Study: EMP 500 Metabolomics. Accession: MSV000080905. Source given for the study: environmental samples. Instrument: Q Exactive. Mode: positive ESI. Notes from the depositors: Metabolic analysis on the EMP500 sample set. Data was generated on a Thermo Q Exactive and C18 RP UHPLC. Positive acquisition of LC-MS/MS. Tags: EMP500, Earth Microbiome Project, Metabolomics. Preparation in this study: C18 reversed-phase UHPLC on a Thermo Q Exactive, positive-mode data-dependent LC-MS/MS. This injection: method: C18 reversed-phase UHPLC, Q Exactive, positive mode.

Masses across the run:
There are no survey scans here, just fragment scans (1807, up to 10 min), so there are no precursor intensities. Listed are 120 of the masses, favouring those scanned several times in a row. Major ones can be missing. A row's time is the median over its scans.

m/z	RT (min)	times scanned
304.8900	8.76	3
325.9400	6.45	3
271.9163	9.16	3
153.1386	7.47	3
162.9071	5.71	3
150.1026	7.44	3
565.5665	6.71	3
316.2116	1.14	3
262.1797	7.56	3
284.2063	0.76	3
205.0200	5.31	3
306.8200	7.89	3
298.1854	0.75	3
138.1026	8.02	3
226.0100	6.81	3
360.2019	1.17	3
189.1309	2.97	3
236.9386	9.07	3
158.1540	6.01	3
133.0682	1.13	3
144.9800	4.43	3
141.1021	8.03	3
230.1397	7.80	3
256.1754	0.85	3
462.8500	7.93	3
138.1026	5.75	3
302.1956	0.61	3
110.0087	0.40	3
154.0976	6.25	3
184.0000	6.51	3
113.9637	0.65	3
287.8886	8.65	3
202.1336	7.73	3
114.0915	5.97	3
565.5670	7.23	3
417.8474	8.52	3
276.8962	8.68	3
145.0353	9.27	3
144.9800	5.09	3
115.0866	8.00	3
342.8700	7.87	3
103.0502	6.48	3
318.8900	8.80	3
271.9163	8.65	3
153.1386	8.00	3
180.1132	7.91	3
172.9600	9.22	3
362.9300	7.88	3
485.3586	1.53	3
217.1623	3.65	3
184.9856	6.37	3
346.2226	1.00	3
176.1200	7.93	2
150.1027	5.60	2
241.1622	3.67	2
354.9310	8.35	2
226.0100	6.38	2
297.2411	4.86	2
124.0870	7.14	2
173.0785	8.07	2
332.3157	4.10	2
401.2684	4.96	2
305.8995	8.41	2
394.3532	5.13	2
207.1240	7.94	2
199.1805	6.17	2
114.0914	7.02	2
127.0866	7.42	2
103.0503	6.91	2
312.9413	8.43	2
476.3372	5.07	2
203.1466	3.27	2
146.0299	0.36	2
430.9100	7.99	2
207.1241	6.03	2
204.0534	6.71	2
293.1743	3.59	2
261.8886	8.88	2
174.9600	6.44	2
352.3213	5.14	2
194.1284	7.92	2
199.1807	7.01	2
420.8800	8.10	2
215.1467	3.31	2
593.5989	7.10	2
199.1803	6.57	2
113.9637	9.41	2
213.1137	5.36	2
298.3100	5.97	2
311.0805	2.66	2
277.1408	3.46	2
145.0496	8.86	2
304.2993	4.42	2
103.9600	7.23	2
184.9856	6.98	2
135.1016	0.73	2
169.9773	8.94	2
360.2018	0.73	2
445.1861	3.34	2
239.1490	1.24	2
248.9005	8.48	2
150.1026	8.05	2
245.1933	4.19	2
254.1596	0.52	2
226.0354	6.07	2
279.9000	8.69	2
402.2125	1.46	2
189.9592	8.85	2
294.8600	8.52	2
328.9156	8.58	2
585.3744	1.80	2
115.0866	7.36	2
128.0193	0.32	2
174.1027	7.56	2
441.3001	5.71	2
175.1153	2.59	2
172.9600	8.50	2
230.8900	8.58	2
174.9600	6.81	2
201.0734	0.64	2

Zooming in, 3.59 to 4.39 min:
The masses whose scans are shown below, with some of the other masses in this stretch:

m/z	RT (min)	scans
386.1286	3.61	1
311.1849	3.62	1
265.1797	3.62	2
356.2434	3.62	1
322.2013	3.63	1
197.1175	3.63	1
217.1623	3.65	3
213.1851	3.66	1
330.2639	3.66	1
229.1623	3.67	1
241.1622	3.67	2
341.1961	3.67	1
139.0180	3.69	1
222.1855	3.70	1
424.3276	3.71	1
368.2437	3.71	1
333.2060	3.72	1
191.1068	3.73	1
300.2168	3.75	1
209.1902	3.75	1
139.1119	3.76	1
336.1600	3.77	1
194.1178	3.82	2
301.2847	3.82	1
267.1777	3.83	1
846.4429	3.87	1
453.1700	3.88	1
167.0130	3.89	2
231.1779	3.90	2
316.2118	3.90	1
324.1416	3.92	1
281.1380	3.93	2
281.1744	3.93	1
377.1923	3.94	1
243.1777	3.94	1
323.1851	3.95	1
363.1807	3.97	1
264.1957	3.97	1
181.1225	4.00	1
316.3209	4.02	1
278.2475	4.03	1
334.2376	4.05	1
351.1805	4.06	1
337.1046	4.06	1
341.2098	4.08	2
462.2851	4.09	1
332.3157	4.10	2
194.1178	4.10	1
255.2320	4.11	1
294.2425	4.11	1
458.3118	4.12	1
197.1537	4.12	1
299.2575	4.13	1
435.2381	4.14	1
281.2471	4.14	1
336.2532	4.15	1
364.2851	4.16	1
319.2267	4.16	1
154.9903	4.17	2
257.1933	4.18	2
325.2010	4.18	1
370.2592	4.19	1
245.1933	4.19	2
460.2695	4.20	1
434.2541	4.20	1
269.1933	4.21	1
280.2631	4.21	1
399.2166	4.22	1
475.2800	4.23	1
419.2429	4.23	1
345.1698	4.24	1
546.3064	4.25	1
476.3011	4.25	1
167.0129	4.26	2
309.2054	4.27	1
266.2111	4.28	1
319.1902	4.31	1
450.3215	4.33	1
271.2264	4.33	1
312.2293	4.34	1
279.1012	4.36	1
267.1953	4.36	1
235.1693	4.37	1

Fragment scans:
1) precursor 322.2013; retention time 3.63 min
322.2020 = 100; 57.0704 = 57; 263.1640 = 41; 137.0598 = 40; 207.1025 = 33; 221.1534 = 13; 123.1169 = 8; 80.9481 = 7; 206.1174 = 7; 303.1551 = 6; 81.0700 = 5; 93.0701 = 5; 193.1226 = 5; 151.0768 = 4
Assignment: C18H28NO4+; most likely C18H24O4 as [M+NH4]+. No structure assigned. (p = 0.97).
Peaks:
- 57.0704 C4H9+
- 81.0700 C6H9+
- 93.0701 C7H9+
- 123.1169 C9H15+
- 137.0598 C8H9O2+
- 193.1226 C12H17O2+
- 206.1174 C12H16NO2+
- 207.1025 C12H15O3+
- 221.1534 C14H21O2+
- 263.1640 C16H23O3+
- 322.2020 C18H28NO4+ (precursor)
Possible structures for C18H24O4 [M+NH4]+ (probability):
- CC(=O)Oc1cc(C(C)(C)C)c(OC(C)=O)c2c1CCCC2 (in silico) (0.13)
- other (0.87)

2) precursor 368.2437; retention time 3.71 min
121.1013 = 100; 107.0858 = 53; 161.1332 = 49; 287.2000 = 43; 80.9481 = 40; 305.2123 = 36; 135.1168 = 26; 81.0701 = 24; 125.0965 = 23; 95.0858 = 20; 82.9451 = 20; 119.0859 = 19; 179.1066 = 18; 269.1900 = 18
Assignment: C20H34NO5+; most likely C20H30O5 as [M+NH4]+. No structure assigned. (p = 0.98).
Peaks:
- 81.0701 C6H9+
- 95.0858 C7H11+
- 107.0858 C8H11+
- 119.0859 C9H11+
- 121.1013 C9H13+
- 125.0965 C8H13O+
- 135.1168 C10H15+
- 161.1332 C12H17+
- 179.1066 C11H15O2+
- 269.1900 C19H25O+
- 287.2000 C19H27O2+
- 305.2123 C19H29O3+

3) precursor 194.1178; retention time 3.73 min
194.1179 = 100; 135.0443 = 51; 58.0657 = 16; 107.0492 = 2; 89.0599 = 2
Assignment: C11H16NO2+; most likely C11H16NO2 as [M]+. No structure assigned. (p = 0.88).
Peaks:
- 58.0657 C3H8N+
- 107.0492 C7H7O+
- 135.0443 C8H7O2+
- 194.1179 C11H16NO2+ (precursor)
Possible structures for C11H16NO2 [M]+ (probability):
- (4-carboxyphenyl)methyl-trimethylazanium, C[N+](C)(C)Cc1ccc(C(=O)O)cc1 (0.57)
- (3-carboxyphenyl)methyl-trimethylazanium, C[N+](C)(C)Cc1cccc(C(=O)O)c1 (0.06)
- other (0.37)

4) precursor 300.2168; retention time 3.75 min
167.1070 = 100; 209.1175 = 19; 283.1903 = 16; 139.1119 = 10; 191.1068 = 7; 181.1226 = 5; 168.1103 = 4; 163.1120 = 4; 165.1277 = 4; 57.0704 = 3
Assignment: C16H30NO4+; most likely C16H26O4 as [M+NH4]+. No structure assigned. (p = 0.99).
Peaks:
- 139.1119 C9H15O+
- 167.1070 C10H15O2+
- 181.1226 C11H17O2+
- 283.1903 C16H27O4+

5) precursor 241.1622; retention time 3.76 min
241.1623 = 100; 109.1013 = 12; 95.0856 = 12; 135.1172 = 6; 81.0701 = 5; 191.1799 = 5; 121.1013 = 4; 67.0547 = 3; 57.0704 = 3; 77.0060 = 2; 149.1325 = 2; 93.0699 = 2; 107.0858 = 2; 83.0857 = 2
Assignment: C14H25OS+; most likely C14H24OS as [M+H]+. No structure assigned. (p = 0.87).
Peaks:
- 57.0704 C4H9+
- 67.0547 C5H7+
- 77.0060 C2H5OS+
- 81.0701 C6H9+
- 83.0857 C6H11+
- 93.0699 C7H9+
- 95.0856 C7H11+
- 107.0858 C8H11+
- 109.1013 C8H13+
- 121.1013 C9H13+
- 135.1172 C10H15+
- 149.1325 C11H17+
- 191.1799 C14H23+
- 241.1623 C14H25OS+ (precursor)

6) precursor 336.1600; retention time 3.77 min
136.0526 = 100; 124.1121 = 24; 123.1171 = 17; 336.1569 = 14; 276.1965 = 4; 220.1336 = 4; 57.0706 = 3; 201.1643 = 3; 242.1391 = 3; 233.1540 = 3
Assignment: The ion is best explained as C21H22NO3+.
Peaks:
- 123.1171 C9H15+
- 124.1121 C8H14N+
- 136.0526 C8H8O2+•
- 336.1569 C21H22NO3+ (precursor)

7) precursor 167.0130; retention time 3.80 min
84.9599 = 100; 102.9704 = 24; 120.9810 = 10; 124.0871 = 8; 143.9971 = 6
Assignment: Reads as inorganic or metal-containing ion. (p = 0.80)

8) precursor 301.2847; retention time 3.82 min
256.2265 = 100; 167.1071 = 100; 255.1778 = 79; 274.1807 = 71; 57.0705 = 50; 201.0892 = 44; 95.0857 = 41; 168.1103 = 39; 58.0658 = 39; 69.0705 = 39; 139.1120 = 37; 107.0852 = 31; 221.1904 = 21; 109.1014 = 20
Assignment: Tentative composition C17H37N2O2+. (p = 0.63).
Peaks:
- 57.0705 C4H9+
- 58.0658 C3H8N+
- 69.0705 C5H9+
- 95.0857 C7H11+
- 107.0852 C8H11+
- 109.1014 C8H13+
- 139.1120 C9H15O+
- 256.2265 C15H30NO2+

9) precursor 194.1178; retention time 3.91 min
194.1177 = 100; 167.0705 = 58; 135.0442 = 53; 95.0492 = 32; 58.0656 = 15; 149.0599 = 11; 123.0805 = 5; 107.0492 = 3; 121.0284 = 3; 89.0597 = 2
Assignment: C11H16NO2+; most likely C11H15NO2 as [M+H]+. No structure assigned. (p = 0.74).
Peaks:
- 58.0656 C3H8N+
- 95.0492 C6H7O+
- 107.0492 C7H7O+
- 121.0284 C7H5O2+
- 123.0805 C8H11O+
- 135.0442 C8H7O2+
- 149.0599 C9H9O2+
- 194.1177 C11H16NO2+ (precursor)

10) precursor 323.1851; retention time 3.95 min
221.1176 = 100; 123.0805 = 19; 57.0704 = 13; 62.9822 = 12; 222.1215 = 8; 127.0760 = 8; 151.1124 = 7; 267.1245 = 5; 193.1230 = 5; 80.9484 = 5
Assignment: C18H27O5+; most likely C18H26O5 as [M+H]+. No structure assigned. (p = 0.78).
Peaks:
- 57.0704 C4H9+
- 123.0805 C8H11O+
- 127.0760 C7H11O2+
- 151.1124 C10H15O+
- 193.1230 C12H17O2+
- 221.1176 C13H17O3+
- 267.1245 C14H19O5+

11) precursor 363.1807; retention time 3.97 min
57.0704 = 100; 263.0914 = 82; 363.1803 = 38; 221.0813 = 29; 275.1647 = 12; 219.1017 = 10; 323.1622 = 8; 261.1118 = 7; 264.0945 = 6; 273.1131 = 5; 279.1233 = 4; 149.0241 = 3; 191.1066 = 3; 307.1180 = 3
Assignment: C20H27O6+; most likely C20H26O6 as [M+H]+. No structure assigned. (p = 0.87).
Peaks:
- 57.0704 C4H9+
- 219.1017 C13H15O3+
- 221.0813 C12H13O4+
- 261.1118 C15H17O4+
- 263.0914 C14H15O5+
- 273.1131 C16H17O4+
- 275.1647 C17H23O3+
- 363.1803 C20H27O6+ (precursor)

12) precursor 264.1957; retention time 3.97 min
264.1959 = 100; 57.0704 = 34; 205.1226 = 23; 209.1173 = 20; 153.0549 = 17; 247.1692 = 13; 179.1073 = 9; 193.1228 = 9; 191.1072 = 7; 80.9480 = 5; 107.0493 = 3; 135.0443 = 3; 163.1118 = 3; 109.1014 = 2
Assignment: Composition C16H26NO2+; not identified further. (p = 0.98).
Peaks:
- 57.0704 C4H9+
- 107.0493 C7H7O+
- 109.1014 C8H13+
- 135.0443 C8H7O2+
- 163.1118 C11H15O+
- 179.1073 C11H15O2+
- 191.1072 C12H15O2+
- 193.1228 C12H17O2+
- 205.1226 C13H17O2+
- 247.1692 C16H23O2+
- 264.1959 C16H26NO2+ (precursor)

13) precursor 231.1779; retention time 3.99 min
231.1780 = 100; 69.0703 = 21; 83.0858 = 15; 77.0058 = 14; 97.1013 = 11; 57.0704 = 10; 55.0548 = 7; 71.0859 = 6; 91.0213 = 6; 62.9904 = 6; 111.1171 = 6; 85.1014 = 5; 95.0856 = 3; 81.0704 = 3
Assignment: C13H27OS+; most likely C13H26OS as [M+H]+. No structure assigned. (p = 0.76).
Peaks:
- 55.0548 C4H7+
- 57.0704 C4H9+
- 62.9904 CH3OS+
- 69.0703 C5H9+
- 71.0859 C5H11+
- 77.0058 C2H5OS+
- 81.0704 C6H9+
- 83.0858 C6H11+
- 85.1014 C6H13+
- 91.0213 C3H7OS+
- 95.0856 C7H11+
- 97.1013 C7H13+
- 111.1171 C8H15+
- 231.1780 C13H27OS+ (precursor)
Possible structures for C13H26OS [M+H]+ (probability):
- 1-sulfinyltridecane, CCCCCCCCCCCCC=S=O (0.11)
- other (0.89)

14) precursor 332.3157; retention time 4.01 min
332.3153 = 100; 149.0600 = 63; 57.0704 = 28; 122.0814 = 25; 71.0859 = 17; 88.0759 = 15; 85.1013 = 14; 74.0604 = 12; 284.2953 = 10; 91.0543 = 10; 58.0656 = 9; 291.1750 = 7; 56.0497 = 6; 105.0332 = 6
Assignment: Tentative composition C19H42NO3+. A better scan would help confirm this. (p = 0.88).
Peaks:
- 56.0497 C3H6N+
- 57.0704 C4H9+
- 58.0656 C3H8N+
- 71.0859 C5H11+
- 74.0604 C3H8NO+
- 85.1013 C6H13+
- 88.0759 C4H10NO+
- 91.0543 C7H7+
- 122.0814 C4H12NO3+
- 284.2953 C18H38NO+
- 332.3153 C19H42NO3+ (precursor)

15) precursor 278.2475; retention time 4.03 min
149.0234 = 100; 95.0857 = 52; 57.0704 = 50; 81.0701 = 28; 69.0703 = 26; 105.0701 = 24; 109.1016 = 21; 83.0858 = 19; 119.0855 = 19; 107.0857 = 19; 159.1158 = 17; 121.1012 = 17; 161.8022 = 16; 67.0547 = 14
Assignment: Tentative composition C18H32NO+. (p = 0.83).
Peaks:
- 57.0704 C4H9+
- 67.0547 C5H7+
- 69.0703 C5H9+
- 81.0701 C6H9+
- 83.0858 C6H11+
- 95.0857 C7H11+
- 105.0701 C8H9+
- 107.0857 C8H11+
- 109.1016 C8H13+
- 119.0855 C9H11+
- 121.1012 C9H13+

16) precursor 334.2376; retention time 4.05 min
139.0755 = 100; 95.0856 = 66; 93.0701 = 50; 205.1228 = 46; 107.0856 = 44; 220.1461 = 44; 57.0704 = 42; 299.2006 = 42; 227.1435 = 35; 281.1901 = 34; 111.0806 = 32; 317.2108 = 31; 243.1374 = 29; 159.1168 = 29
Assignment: Composition C20H32NO3+; not identified further. (p = 1.00).
Peaks:
- 57.0704 C4H9+
- 93.0701 C7H9+
- 95.0856 C7H11+
- 107.0856 C8H11+
- 111.0806 C7H11O+
- 139.0755 C8H11O2+
- 159.1168 C12H15+
- 205.1228 C13H17O2+
- 220.1461 C14H20O2+•
- 281.1901 C20H25O+
- 299.2006 C20H27O2+
- 317.2108 C20H29O3+

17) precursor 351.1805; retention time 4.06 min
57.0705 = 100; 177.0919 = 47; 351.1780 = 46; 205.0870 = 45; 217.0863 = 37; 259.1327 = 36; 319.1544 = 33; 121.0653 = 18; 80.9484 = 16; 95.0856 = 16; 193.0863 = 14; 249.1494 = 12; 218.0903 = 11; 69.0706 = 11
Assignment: Tentative composition C19H27O6+. (p = 0.58).
Peaks:
- 57.0705 C4H9+
- 69.0706 C5H9+
- 95.0856 C7H11+
- 121.0653 C8H9O+
- 177.0919 C11H13O2+
- 193.0863 C11H13O3+
- 205.0870 C12H13O3+
- 217.0863 C13H13O3+
- 249.1494 C15H21O3+
- 259.1327 C16H19O3+
- 319.1544 C18H23O5+
- 351.1780 C19H27O6+ (precursor)

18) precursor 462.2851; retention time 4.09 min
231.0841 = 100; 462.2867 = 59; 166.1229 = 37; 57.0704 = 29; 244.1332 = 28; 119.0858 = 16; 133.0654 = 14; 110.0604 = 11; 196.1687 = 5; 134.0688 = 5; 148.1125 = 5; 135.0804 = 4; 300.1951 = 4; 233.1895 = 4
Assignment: Composition C26H40NO6+; not identified further. A better scan would help confirm this. (p = 0.95).
Peaks:
- 57.0704 C4H9+
- 110.0604 C6H8NO+
- 119.0858 C9H11+
- 133.0654 C9H9O+
- 135.0804 C9H11O+
- 148.1125 C10H14N+
- 166.1229 C10H16NO+
- 244.1332 C15H18NO2+
- 300.1951 C19H26NO2+
- 462.2867 C26H40NO6+ (precursor)

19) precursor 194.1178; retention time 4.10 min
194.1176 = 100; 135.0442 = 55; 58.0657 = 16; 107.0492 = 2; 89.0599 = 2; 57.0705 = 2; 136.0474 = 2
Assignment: C11H16NO2+; most likely C11H16NO2 as [M]+. No structure assigned. (p = 0.88).
Peaks:
- 58.0657 C3H8N+
- 107.0492 C7H7O+
- 135.0442 C8H7O2+
- 194.1176 C11H16NO2+ (precursor)
Possible structures for C11H16NO2 [M]+ (probability):
- (4-carboxyphenyl)methyl-trimethylazanium, C[N+](C)(C)Cc1ccc(C(=O)O)cc1 (0.57)
- (3-carboxyphenyl)methyl-trimethylazanium, C[N+](C)(C)Cc1cccc(C(=O)O)c1 (0.06)
- other (0.37)

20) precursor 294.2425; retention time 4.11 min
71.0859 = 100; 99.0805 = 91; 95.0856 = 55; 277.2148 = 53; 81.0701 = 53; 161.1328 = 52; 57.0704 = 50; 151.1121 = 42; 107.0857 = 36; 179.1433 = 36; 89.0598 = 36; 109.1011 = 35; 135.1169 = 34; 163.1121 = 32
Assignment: Composition C18H32NO2+; not identified further. (p = 1.00).
Peaks:
- 57.0704 C4H9+
- 71.0859 C5H11+
- 81.0701 C6H9+
- 95.0856 C7H11+
- 99.0805 C6H11O+
- 107.0857 C8H11+
- 109.1011 C8H13+
- 135.1169 C10H15+
- 151.1121 C10H15O+
- 161.1328 C12H17+
- 163.1121 C11H15O+
- 179.1433 C12H19O+

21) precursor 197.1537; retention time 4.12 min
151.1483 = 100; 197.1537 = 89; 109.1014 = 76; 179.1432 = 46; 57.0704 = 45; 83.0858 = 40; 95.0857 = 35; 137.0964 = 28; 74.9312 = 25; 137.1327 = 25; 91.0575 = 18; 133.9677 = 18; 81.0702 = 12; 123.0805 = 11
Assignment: C12H21O2+; most likely C12H20O2 as [M+H]+. No structure assigned. (p = 0.91).
Peaks:
- 57.0704 C4H9+
- 81.0702 C6H9+
- 83.0858 C6H11+
- 95.0857 C7H11+
- 109.1014 C8H13+
- 123.0805 C8H11O+
- 137.0964 C9H13O+
- 137.1327 C10H17+
- 151.1483 C11H19+
- 179.1432 C12H19O+
- 197.1537 C12H21O2+ (precursor)
Possible structures for C12H20O2 [M+H]+ (probability):
- 3,4,5-Trimethyl-5-pentyl-5H-furan-2-one, CCCCCC1(C)OC(=O)C(C)=C1C (0.04)
- 5-(2,2-dimethylpropyl)-2,2,4-trimethylfuran-3-one, CC1=C(CC(C)(C)C)OC(C)(C)C1=O (0.04)
- 2,4-ditert-butyl-2H-furan-5-one, CC(C)(C)C1=CC(C(C)(C)C)OC1=O (0.03)
- 2,3-ditert-butyl-2H-furan-5-one, CC(C)(C)C1=CC(=O)OC1C(C)(C)C (0.03)
- other (0.86)

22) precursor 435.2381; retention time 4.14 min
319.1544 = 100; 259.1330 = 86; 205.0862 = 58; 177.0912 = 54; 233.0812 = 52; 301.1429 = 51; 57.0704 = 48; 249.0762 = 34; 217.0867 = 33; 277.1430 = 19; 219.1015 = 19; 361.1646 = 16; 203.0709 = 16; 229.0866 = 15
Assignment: Tentative composition C24H35O7+. (p = 0.72).
Peaks:
- 57.0704 C4H9+
- 177.0912 C11H13O2+
- 203.0709 C12H11O3+
- 205.0862 C12H13O3+
- 217.0867 C13H13O3+
- 219.1015 C13H15O3+
- 229.0866 C14H13O3+
- 233.0812 C13H13O4+
- 249.0762 C13H13O5+
- 259.1330 C16H19O3+
- 277.1430 C16H21O4+
- 301.1429 C18H21O4+
- 319.1544 C18H23O5+
- 361.1646 C20H25O6+

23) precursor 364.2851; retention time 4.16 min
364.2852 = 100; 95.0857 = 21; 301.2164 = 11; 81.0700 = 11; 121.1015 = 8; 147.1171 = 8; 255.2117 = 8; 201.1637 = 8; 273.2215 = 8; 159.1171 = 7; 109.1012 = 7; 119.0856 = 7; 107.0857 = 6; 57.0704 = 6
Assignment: Composition C22H38NO3+; not identified further. (p = 0.97).
Peaks:
- 57.0704 C4H9+
- 81.0700 C6H9+
- 95.0857 C7H11+
- 107.0857 C8H11+
- 109.1012 C8H13+
- 119.0856 C9H11+
- 121.1015 C9H13+
- 147.1171 C11H15+
- 159.1171 C12H15+
- 201.1637 C15H21+
- 255.2117 C19H27+
- 273.2215 C19H29O+
- 301.2164 C20H29O2+
- 364.2852 C22H38NO3+ (precursor)

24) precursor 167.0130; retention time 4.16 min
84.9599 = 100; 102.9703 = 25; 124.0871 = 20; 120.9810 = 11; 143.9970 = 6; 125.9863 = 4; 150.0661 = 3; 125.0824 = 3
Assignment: Reads as calcium adduct ion (CaC5H7N2O2+). (p = 0.89)

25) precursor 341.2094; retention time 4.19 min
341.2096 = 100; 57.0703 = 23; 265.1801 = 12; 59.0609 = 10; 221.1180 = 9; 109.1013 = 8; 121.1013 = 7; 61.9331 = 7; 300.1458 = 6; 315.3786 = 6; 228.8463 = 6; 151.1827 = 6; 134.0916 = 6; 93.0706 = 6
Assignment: Tentative composition C22H29O3+. A better scan would help confirm this. (p = 0.77).
Peaks:
- 57.0703 C4H9+
- 93.0706 C7H9+
- 109.1013 C8H13+
- 121.1013 C9H13+
- 221.1180 C13H17O3+
- 265.1801 C16H25O3+
- 341.2096 C22H29O3+ (precursor)

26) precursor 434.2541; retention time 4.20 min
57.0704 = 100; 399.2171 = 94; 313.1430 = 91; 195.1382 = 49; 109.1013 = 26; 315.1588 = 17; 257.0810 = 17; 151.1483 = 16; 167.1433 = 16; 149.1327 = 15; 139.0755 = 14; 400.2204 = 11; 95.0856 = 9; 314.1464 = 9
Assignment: C24H36NO6+; most likely C24H32O6 as [M+NH4]+. No structure assigned. (p = 0.90).
Peaks:
- 57.0704 C4H9+
- 95.0856 C7H11+
- 109.1013 C8H13+
- 139.0755 C8H11O2+
- 149.1327 C11H17+
- 151.1483 C11H19+
- 167.1433 C11H19O+
- 195.1382 C12H19O2+
- 315.1588 C19H23O4+
- 399.2171 C24H31O5+

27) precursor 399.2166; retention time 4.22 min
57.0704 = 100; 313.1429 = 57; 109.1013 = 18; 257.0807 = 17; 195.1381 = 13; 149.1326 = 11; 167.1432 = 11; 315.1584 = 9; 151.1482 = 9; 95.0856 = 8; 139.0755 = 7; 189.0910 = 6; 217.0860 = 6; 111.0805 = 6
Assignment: Elutes with scan 26, and together they fit one molecule, C24H32O6, as [M+NH4]+ there and [M+H-H2O]+ here. So this ion is probably C24H31O5+.
Peaks:
- 57.0704 C4H9+
- 95.0856 C7H11+
- 109.1013 C8H13+
- 111.0805 C7H11O+
- 139.0755 C8H11O2+
- 149.1326 C11H17+
- 151.1482 C11H19+
- 167.1432 C11H19O+
- 189.0910 C12H13O2+
- 195.1381 C12H19O2+
- 217.0860 C13H13O3+
- 257.0807 C15H13O4+
- 313.1429 C19H21O4+
- 315.1584 C19H23O4+

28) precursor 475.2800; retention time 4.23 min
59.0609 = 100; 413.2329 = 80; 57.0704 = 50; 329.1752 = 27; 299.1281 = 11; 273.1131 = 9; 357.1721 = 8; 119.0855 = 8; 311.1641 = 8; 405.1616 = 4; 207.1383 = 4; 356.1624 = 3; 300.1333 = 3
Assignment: Tentative composition C26H39N2O6+. This ion alone may not settle the call. (p = 0.88).
Peaks:
- 57.0704 C4H9+
- 59.0609 C2H7N2+
- 119.0855 C9H11+
- 207.1383 C13H19O2+
- 273.1131 C16H17O4+
- 299.1281 C18H19O4+
- 311.1641 C20H23O3+
- 329.1752 C20H25O4+
- 413.2329 C25H33O5+

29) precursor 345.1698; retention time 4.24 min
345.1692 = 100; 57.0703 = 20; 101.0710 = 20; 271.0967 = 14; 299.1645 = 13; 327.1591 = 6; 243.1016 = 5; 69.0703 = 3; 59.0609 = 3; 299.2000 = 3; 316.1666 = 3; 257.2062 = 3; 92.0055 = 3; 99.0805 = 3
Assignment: Composition C20H25O5+; not identified further. (p = 0.94).
Peaks:
- 57.0703 C4H9+
- 69.0703 C5H9+
- 99.0805 C6H11O+
- 243.1016 C15H15O3+
- 271.0967 C16H15O4+
- 299.1645 C19H23O3+
- 316.1666 C19H24O4+•
- 327.1591 C20H23O4+
- 345.1692 C20H25O5+ (precursor)

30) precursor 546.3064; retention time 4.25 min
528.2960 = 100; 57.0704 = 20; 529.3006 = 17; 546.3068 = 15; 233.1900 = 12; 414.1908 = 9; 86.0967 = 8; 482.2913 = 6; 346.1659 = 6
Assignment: Neutral losses: H2O to 528.2960. Small ions: 86.0967 C5H12N+, 57.0704 C4H9+.

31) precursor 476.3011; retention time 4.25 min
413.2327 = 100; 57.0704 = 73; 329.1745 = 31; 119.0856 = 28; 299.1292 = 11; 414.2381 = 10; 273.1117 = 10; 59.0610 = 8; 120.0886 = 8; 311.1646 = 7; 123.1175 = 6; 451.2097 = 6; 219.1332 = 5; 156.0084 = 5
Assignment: C27H42NO6+; most likely C27H38O6 as [M+NH4]+. No structure assigned. (p = 0.94). Likely class: Benzene and substituted derivatives.
Peaks:
- 57.0704 C4H9+
- 119.0856 C9H11+
- 123.1175 C9H15+
- 273.1117 C16H17O4+
- 329.1745 C20H25O4+
- 413.2327 C25H33O5+

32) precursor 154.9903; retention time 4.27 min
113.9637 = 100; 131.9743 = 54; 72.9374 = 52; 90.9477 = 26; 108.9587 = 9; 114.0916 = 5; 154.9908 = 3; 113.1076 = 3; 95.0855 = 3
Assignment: Reads as inorganic or metal-containing ion. (p = 0.80)

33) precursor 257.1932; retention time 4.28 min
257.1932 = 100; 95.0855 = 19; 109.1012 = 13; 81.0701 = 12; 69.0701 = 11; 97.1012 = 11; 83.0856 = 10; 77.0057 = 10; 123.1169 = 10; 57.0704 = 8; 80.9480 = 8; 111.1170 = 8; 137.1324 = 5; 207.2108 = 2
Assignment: Candidate ion formulas, none certain: C15H29OS+, score 0.86. Under C15H29OS+: fragment formulas: 207.2108 C15H27+, 137.1324 C10H17+, 123.1169 C9H15+, 111.1170 C8H15+, 109.1012 C8H13+, 97.1012 C7H13+, 95.0855 C7H11+, 83.0856 C6H11+, 81.0701 C6H9+, 77.0057 C2H5OS+, 69.0701 C5H9+, 57.0704 C4H9+.

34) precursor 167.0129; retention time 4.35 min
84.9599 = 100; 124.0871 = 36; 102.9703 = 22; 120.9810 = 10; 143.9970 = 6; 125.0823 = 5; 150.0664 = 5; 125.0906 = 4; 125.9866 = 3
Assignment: Reads as calcium adduct ion (CaC5H7N2O2+). (p = 0.89)

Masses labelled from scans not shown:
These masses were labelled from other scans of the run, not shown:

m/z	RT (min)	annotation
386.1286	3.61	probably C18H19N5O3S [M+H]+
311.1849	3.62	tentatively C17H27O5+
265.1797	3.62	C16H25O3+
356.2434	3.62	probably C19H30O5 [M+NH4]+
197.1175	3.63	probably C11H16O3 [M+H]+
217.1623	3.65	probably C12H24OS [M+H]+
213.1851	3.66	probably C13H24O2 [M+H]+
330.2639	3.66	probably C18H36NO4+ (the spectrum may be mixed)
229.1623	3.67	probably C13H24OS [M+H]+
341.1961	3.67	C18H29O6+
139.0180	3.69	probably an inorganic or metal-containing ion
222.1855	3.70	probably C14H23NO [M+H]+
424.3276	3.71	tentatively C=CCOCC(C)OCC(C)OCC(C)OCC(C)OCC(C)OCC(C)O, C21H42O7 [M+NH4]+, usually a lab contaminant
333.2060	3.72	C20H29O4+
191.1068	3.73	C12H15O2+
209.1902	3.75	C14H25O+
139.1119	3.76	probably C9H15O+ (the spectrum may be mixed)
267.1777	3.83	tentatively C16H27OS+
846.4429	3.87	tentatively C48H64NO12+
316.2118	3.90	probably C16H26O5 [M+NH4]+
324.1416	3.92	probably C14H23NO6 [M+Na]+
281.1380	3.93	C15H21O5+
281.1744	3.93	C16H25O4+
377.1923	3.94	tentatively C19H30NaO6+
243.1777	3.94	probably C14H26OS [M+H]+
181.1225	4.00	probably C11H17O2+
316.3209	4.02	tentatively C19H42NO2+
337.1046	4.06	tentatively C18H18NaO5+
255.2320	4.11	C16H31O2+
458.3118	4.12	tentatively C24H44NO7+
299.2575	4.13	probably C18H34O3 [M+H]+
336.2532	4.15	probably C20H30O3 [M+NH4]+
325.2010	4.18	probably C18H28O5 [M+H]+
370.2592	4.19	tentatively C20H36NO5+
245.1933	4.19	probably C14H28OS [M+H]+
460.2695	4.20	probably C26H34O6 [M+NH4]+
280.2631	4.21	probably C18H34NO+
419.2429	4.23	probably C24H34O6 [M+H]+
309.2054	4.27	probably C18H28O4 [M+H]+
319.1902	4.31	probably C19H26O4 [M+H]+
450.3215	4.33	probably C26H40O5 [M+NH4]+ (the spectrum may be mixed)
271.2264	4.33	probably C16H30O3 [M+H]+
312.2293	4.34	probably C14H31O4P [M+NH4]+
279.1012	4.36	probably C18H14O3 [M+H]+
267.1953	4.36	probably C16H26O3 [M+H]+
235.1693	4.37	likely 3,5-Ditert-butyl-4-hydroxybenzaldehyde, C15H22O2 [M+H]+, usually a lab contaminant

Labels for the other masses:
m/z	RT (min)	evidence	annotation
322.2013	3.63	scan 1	probably C18H24O4 [M+NH4]+
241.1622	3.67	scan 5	probably C14H24OS [M+H]+
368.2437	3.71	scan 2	probably C20H30O5 [M+NH4]+
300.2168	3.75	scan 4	probably C16H26O4 [M+NH4]+
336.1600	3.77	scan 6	C21H22NO3+
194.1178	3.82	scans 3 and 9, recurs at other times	probably C11H16NO2 [M]+ (perhaps background, or a peak's tail)
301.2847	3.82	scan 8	tentatively C17H37N2O2+
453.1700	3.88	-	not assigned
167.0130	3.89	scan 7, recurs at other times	probably an inorganic or metal-containing ion (perhaps background, or a peak's tail)
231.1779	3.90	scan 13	probably C13H26OS [M+H]+
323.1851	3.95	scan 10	probably C18H26O5 [M+H]+
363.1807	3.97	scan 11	probably C20H26O6 [M+H]+
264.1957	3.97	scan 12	C16H26NO2+
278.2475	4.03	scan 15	tentatively C18H32NO+
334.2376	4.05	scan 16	C20H32NO3+
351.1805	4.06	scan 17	tentatively C19H27O6+
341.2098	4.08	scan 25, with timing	tentatively C22H29O3+, though it may just be [M+Na]+ of the molecule that gives 336.2532 (C20H30O3)
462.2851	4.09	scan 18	probably C26H40NO6+
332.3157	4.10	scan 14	tentatively C19H42NO3+
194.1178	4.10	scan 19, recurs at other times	probably C11H16NO2 [M]+ (perhaps background, or a peak's tail)
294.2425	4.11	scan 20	C18H32NO2+
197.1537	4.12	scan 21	probably C12H20O2 [M+H]+
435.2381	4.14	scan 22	tentatively C24H35O7+
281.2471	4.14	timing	probably [M+H-H2O]+ of the molecule that gives 299.2575 (C18H34O3)
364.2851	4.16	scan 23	C22H38NO3+
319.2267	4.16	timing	probably [M+H]+ of the molecule that gives 336.2532 (C20H30O3)
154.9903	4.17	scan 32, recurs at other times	probably an inorganic or metal-containing ion (perhaps background, or a peak's tail)
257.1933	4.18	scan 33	not assigned
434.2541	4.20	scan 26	probably C24H32O6 [M+NH4]+
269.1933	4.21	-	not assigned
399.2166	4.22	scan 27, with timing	probably [M+H-H2O]+ of the molecule that gives 434.2541 (C24H32O6)
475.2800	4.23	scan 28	tentatively C26H39N2O6+
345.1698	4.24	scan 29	C20H25O5+
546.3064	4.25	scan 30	not assigned
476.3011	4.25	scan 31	probably C27H38O6 [M+NH4]+
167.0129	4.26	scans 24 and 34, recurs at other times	probably a calcium adduct ion (perhaps background, or a peak's tail)
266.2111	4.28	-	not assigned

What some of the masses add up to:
- At 4.13 min, 2 masses probably come from one molecule, C18H34O3: 299.2575 [M+H]+ and 281.2471 [M+H-H2O]+.
- At 4.15 min, 2 masses probably come from one molecule, C20H30O3: 336.2532 [M+NH4]+ and 319.2267 [M+H]+.
- At 4.20 min, 2 masses probably come from one molecule, C24H32O6: 434.2541 [M+NH4]+ and 399.2166 [M+H-H2O]+.